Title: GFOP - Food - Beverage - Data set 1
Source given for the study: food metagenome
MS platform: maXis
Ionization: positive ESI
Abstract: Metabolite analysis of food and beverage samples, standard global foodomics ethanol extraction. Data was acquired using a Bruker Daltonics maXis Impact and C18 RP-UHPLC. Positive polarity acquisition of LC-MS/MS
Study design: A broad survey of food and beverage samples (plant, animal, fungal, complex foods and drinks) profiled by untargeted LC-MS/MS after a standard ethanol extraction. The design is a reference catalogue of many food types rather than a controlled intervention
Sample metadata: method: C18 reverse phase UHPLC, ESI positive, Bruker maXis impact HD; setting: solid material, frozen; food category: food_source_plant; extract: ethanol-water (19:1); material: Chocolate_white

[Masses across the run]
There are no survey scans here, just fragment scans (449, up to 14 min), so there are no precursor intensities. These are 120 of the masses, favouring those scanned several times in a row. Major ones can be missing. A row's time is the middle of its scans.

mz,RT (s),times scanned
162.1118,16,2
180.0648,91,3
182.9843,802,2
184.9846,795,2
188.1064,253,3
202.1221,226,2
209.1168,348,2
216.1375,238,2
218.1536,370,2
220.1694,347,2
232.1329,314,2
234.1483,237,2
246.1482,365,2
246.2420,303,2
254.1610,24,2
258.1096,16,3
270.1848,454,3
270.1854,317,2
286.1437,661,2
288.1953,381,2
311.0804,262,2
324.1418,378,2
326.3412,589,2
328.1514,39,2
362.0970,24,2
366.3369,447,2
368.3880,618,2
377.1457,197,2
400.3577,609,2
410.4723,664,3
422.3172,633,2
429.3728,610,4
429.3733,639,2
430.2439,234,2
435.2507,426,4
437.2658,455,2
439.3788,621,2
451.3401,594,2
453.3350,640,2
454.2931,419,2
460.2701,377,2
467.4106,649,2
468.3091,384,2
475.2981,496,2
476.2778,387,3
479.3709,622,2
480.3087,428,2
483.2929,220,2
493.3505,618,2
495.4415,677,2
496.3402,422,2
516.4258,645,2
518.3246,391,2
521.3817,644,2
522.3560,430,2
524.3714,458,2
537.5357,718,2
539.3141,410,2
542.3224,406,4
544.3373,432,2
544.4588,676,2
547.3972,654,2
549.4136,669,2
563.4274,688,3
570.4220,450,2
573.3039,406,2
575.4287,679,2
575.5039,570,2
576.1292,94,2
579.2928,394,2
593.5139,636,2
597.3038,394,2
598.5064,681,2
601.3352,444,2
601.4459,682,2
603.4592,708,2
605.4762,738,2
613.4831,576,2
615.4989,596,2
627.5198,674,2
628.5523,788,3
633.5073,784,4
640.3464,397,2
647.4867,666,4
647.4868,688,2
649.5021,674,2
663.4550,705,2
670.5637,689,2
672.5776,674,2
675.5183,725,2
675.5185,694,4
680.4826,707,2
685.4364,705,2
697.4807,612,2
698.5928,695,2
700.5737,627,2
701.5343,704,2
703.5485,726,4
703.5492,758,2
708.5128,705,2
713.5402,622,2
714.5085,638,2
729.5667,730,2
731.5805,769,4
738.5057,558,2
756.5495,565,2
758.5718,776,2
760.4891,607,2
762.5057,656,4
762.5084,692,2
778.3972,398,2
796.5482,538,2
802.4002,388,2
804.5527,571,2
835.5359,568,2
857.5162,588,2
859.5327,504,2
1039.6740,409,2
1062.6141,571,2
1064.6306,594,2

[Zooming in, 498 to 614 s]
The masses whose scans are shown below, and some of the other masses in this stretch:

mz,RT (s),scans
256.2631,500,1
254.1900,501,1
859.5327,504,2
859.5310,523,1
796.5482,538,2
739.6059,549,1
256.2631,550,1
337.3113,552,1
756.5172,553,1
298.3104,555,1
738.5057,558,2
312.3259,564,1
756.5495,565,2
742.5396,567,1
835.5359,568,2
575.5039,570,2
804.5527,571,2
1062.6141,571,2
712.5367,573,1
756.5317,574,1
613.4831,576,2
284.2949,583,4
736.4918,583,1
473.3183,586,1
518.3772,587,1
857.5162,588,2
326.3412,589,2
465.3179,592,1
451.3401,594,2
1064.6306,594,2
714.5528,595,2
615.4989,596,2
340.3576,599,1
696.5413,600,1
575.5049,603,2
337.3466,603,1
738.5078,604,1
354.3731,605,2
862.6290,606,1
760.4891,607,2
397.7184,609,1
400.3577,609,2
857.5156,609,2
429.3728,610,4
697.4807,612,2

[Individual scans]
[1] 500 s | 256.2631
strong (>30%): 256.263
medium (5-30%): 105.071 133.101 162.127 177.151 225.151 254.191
Composition C16H34NO+; not identified further. A better scan would help confirm this.

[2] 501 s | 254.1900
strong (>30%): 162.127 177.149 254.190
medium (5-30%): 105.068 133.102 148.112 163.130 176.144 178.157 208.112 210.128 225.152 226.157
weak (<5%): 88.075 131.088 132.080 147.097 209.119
Low-mass fragments fit 162.127 C11H16N+, 148.112 C10H14N+.

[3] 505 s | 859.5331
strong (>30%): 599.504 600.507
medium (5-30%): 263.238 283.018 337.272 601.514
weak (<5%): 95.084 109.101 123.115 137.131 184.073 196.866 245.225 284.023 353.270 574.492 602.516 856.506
A weak lead: PI 36:4, C45H79O13P, [M+H]+. Confidence 0.52.

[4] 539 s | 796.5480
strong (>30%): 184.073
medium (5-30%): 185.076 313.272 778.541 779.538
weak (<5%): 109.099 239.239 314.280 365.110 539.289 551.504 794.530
Assigned product ions: 313.272 C19H37O3+, 184.073 C5H15NO4P+. Probably PC 36:5;O, C44H78NO9P, as [M+H]+. Confidence 0.85.

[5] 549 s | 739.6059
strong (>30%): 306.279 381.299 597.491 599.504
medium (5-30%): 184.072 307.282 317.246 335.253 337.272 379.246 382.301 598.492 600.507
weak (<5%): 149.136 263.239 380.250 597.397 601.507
Best ion formula, uncertain: C42H84NaO8+. A better scan would help confirm this.

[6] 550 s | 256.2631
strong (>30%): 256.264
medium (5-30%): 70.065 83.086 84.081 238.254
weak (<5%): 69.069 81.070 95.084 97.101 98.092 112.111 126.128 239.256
Assigned ions: 84.081 C5H10N+, 83.086 C6H11+, 70.065 C4H8N+. Likely formula C16H33NO ([M+H]+, ion C16H34NO+). Confidence 0.99.

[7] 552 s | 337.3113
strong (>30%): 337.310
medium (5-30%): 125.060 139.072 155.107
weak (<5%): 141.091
Best ion formula, uncertain: C22H41O2+. Confidence 0.55.

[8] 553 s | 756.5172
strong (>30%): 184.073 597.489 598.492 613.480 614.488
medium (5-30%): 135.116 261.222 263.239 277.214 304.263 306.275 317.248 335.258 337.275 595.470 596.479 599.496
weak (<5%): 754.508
Best ion formula, uncertain: C41H75NO9P+. Confidence 0.65.

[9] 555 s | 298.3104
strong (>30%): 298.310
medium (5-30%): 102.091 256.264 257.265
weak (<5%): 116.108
Likely formula C19H39NO ([M+H]+, ion C19H40NO+). Confidence 0.99.
Possible structures for C19H39NO [M+H]+ (probability):
0.15 Hexadecanoic acid propylamide, CCCCCCCCCCCCCCCC(=O)NCCC
0.09 Palmitoylisopropylamide, CCCCCCCCCCCCCCCC(=O)NC(C)C
0.76 other

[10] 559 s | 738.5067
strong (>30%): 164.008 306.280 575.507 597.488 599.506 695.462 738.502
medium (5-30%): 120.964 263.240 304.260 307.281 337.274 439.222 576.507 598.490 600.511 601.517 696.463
Best ion formula, uncertain: C39H74NNaO8P+. Confidence 0.80.

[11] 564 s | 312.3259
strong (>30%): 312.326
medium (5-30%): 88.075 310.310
Likely formula C20H41NO ([M+H]+, ion C20H42NO+).

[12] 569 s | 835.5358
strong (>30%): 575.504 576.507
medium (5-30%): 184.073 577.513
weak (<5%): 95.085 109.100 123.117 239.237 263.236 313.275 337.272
A weak lead: PI 34:2, C43H79O13P, [M+H]+. Confidence 0.64.

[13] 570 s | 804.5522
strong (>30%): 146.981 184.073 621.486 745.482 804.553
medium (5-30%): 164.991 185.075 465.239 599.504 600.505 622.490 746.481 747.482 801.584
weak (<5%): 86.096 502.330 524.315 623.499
Peaks explained: 465.239 C25H38O6P+, 146.981 C2H5NaO4P+. Composition C44H80NNaO8P+; not identified further. Confidence 0.98.

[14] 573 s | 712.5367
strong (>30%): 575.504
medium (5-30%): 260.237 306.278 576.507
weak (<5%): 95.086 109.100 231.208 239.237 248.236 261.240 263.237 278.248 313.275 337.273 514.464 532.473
Composition C40H74NO9+; not identified further.

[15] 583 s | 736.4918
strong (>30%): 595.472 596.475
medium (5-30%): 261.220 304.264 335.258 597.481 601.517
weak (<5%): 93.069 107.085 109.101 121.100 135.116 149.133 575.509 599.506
Level 3: PE 36:6 | C41H70NO8P | [M+H]+.

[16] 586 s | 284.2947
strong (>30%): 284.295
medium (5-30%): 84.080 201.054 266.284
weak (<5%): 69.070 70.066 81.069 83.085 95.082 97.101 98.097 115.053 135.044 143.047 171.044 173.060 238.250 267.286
Likely formula C18H37NO ([M+H]+, ion C18H38NO+). Confidence 0.83.

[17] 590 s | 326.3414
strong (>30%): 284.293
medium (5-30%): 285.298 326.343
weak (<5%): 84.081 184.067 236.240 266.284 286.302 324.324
Likely formula C21H43NO ([M+H]+, ion C21H44NO+). Confidence 0.97.
Possible structures for C21H43NO [M+H]+ (probability):
0.33 N-propan-2-yloctadecanamide, CCCCCCCCCCCCCCCCCC(=O)NC(C)C
0.03 16-methyl-N-propan-2-ylheptadecanamide, CC(C)CCCCCCCCCCCCCCC(=O)NC(C)C
0.64 other

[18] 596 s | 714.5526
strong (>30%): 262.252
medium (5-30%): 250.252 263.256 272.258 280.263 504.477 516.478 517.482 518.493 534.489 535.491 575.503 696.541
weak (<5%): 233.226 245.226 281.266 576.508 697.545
Assigned product ions: 516.478 C34H62NO2+, 262.252 C18H32N+. A weak lead: HexCer 34:2;O3, C40H75NO9, [M+H]+. Confidence 0.53.

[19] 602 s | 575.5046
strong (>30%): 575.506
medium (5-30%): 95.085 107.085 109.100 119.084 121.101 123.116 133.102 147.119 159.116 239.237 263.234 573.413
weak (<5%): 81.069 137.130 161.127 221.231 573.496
Tentative formulas, best first: C37H67O4+, score 0.65. The first would be C37H66O4 as [M+H]+. Under C37H67O4+: assigned ions: 263.234 C18H31O+, 239.237 C16H31O+, 123.116 C9H15+, 121.101 C9H13+, 109.100 C8H13+, 95.085 C7H11+.

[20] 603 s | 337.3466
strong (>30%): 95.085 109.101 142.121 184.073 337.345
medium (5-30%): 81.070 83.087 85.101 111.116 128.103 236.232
Low-mass fragments fit 111.116 C8H15+, 109.101 C8H13+, 95.085 C7H11+, 85.101 C6H13+, 81.070 C6H9+.

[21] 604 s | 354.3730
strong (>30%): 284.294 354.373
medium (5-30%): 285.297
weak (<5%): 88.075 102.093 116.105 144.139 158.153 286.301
Likely formula C23H47NO ([M+H]+, ion C23H48NO+). A better scan would help confirm this. Confidence 0.76.
Possible structures for C23H47NO [M+H]+ (probability):
0.18 amylamine-C18:0, CCCCCCCCCCCCCCCCCC(=O)NCCCCC
0.05 N-(3-methylbutyl)octadecanamide, CCCCCCCCCCCCCCCCCC(=O)NCCC(C)C
0.03 N-pentan-3-yloctadecanamide, CCCCCCCCCCCCCCCCCC(=O)NC(CC)CC
0.74 other

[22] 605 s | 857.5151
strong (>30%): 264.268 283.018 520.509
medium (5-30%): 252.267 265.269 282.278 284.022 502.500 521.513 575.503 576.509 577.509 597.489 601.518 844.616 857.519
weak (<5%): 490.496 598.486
Assigned ions: 601.518 C39H69O4+, 575.503 C37H67O4+. Best ion formula, uncertain: C43H79NaO13P+. Confidence 0.76.

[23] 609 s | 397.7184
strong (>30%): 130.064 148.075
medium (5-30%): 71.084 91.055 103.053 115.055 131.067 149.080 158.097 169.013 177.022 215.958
Low-mass fragments fit 130.064 C9H8N+, 115.055 C9H7+, 103.053 C8H7+, 71.084 C5H11+.

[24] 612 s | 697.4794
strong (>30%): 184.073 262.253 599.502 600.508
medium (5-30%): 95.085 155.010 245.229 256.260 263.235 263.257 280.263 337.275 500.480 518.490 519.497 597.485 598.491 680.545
Mass differences fit H3PO4 to 599.502. Low-mass fragments fit 95.085 C7H11+.

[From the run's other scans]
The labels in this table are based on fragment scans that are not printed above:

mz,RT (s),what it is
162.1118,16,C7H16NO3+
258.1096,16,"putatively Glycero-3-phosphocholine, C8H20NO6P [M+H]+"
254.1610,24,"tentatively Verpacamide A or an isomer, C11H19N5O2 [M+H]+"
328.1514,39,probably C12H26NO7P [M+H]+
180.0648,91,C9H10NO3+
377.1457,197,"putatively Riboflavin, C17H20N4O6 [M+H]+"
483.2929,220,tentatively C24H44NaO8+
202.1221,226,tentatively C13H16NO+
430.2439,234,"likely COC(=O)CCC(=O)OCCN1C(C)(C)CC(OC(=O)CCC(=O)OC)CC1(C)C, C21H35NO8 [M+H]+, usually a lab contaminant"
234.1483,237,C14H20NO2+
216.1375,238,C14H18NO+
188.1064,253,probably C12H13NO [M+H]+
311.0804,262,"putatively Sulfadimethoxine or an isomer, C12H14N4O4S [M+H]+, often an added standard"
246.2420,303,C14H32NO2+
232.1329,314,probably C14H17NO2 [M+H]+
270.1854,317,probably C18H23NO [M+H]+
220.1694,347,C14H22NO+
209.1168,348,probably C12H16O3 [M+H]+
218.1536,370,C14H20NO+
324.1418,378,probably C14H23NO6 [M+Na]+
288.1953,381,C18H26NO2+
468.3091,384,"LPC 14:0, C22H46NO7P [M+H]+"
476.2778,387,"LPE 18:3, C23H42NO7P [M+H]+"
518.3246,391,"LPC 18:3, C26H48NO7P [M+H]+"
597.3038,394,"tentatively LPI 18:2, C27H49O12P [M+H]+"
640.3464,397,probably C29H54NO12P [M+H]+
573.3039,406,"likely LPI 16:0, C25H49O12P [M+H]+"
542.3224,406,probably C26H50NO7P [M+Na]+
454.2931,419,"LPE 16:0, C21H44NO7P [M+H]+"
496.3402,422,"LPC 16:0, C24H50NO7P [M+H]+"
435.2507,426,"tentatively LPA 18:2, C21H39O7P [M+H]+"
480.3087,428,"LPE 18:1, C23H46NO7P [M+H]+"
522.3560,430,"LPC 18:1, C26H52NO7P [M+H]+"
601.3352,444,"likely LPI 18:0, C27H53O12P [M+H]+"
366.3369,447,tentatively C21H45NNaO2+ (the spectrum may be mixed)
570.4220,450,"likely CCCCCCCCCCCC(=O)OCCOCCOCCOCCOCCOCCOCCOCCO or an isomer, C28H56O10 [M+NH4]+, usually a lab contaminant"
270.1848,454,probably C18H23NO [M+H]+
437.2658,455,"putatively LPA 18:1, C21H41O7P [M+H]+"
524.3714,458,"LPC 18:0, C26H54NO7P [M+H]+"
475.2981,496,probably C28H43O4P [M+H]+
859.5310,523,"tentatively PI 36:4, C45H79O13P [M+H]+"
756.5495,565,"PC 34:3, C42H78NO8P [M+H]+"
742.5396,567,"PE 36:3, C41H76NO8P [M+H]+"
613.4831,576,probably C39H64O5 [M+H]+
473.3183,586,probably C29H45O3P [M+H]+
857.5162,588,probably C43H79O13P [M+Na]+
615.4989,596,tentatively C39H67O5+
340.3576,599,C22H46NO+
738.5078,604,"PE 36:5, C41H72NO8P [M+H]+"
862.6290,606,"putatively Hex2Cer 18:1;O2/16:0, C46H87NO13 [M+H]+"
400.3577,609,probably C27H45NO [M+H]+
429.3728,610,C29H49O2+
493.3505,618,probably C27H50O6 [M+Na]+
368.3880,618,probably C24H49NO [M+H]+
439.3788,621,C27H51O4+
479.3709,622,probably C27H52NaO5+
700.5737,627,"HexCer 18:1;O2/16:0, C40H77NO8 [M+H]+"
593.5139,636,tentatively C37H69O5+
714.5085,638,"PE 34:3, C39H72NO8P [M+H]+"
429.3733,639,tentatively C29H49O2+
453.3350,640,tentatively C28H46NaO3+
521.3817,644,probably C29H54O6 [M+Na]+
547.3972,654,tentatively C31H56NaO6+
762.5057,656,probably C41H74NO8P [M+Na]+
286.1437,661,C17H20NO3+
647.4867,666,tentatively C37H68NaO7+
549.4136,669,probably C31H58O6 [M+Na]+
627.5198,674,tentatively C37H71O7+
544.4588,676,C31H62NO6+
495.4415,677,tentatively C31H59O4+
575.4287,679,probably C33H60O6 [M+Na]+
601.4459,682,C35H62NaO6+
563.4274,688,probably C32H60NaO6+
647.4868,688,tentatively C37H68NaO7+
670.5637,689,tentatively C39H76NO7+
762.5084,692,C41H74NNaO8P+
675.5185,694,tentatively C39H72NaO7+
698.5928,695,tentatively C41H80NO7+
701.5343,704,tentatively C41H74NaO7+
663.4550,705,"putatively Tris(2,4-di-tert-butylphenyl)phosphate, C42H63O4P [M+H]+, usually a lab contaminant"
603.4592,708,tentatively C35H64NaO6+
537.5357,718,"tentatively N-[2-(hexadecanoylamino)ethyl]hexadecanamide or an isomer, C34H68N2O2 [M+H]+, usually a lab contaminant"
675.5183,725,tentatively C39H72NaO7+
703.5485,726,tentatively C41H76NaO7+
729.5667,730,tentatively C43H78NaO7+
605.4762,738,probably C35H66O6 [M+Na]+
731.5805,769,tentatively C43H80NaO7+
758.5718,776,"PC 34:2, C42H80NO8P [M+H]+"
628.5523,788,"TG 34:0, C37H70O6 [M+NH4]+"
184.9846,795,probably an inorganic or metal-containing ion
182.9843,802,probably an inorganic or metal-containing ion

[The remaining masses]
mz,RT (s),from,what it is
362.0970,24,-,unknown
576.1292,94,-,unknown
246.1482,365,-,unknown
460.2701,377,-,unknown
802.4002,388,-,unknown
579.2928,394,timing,probably [M+H-H2O]+ of the molecule that gives 597.3038 (tentatively LPI 18:2)
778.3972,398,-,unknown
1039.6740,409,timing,probably [2M+H]+ of the molecule that gives 542.3224 (C26H50NO7P)
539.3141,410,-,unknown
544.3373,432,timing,probably [M+Na]+ of the molecule that gives 522.3560 (LPC 18:1)
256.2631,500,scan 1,probably C16H34NO+
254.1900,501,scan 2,unknown
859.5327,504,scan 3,"tentatively PI 36:4, C45H79O13P [M+H]+"
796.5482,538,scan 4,"likely PC 36:5;O, C44H78NO9P [M+H]+"
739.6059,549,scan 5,tentatively C42H84NaO8+
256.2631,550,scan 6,probably C16H33NO [M+H]+
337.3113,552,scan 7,tentatively C22H41O2+
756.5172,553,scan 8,tentatively C41H75NO9P+
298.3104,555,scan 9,probably C19H39NO [M+H]+
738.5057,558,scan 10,tentatively C39H74NNaO8P+
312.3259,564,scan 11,probably C20H41NO [M+H]+
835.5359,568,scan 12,"tentatively PI 34:2, C43H79O13P [M+H]+"
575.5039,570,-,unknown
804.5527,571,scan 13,C44H80NNaO8P+
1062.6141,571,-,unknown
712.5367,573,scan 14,probably C40H74NO9+
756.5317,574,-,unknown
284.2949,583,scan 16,probably C18H37NO [M+H]+
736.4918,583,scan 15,"PE 36:6, C41H70NO8P [M+H]+"
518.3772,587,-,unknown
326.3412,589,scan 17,probably C21H43NO [M+H]+
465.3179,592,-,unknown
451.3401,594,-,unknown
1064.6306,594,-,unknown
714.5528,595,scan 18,"tentatively HexCer 34:2;O3, C40H75NO9 [M+H]+"
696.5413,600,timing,probably [M+H-H2O]+ of the molecule that gives 714.5528 (tentatively HexCer 34:2;O3)
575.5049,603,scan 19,unknown
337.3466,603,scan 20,unknown
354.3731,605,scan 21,probably C23H47NO [M+H]+
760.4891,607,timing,probably [M+Na]+ of the molecule that gives 738.5078 (PE 36:5)
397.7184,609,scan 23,unknown
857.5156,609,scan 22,tentatively C43H79NaO13P+
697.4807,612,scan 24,unknown
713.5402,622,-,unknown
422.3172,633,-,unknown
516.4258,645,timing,probably [M+NH4]+ of the molecule that gives 521.3817 (C29H54O6)
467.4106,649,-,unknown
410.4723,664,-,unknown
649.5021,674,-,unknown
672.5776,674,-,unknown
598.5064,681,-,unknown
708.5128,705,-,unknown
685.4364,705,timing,"probably [M+Na]+ of the molecule that gives 663.4550 (putatively Tris(2,4-di-tert-butylphenyl)phosphate), usually a lab contaminant"
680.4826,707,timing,"probably [M+NH4]+ of the molecule that gives 663.4550 (putatively Tris(2,4-di-tert-butylphenyl)phosphate), usually a lab contaminant"
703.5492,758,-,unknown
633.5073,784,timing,probably [M+Na]+ of the molecule that gives 628.5523 (TG 34:0)

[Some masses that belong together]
- At 394 s, 2 masses probably come from one molecule, tentatively LPI 18:2 (C27H49O12P): 597.3038 [M+H]+ and 579.2928 [M+H-H2O]+.
- At 406 s, 2 masses probably come from one molecule, C26H50NO7P: 542.3224 [M+Na]+ and 1039.6740 [2M+H]+.
- At 430 s, 2 masses probably come from one molecule, LPC 18:1 (C26H52NO7P): 522.3560 [M+H]+ and 544.3373 [M+Na]+.
- At 595 s, 2 masses probably come from one molecule, tentatively HexCer 34:2;O3 (C40H75NO9): 714.5528 [M+H]+ and 696.5413 [M+H-H2O]+.
- At 604 s, 2 masses probably come from one molecule, PE 36:5 (C41H72NO8P): 738.5078 [M+H]+ and 760.4891 [M+Na]+.
- At 644 s, 2 masses probably come from one molecule, C29H54O6: 521.3817 [M+Na]+ and 516.4258 [M+NH4]+.
- At 705 s, 3 masses probably come from one molecule, putatively Tris(2,4-di-tert-butylphenyl)phosphate (C42H63O4P), usually a lab contaminant: 663.4550 [M+H]+, 685.4364 [M+Na]+ and 680.4826 [M+NH4]+.
- At 788 s, 2 masses probably come from one molecule, TG 34:0 (C37H70O6): 628.5523 [M+NH4]+ and 633.5073 [M+Na]+.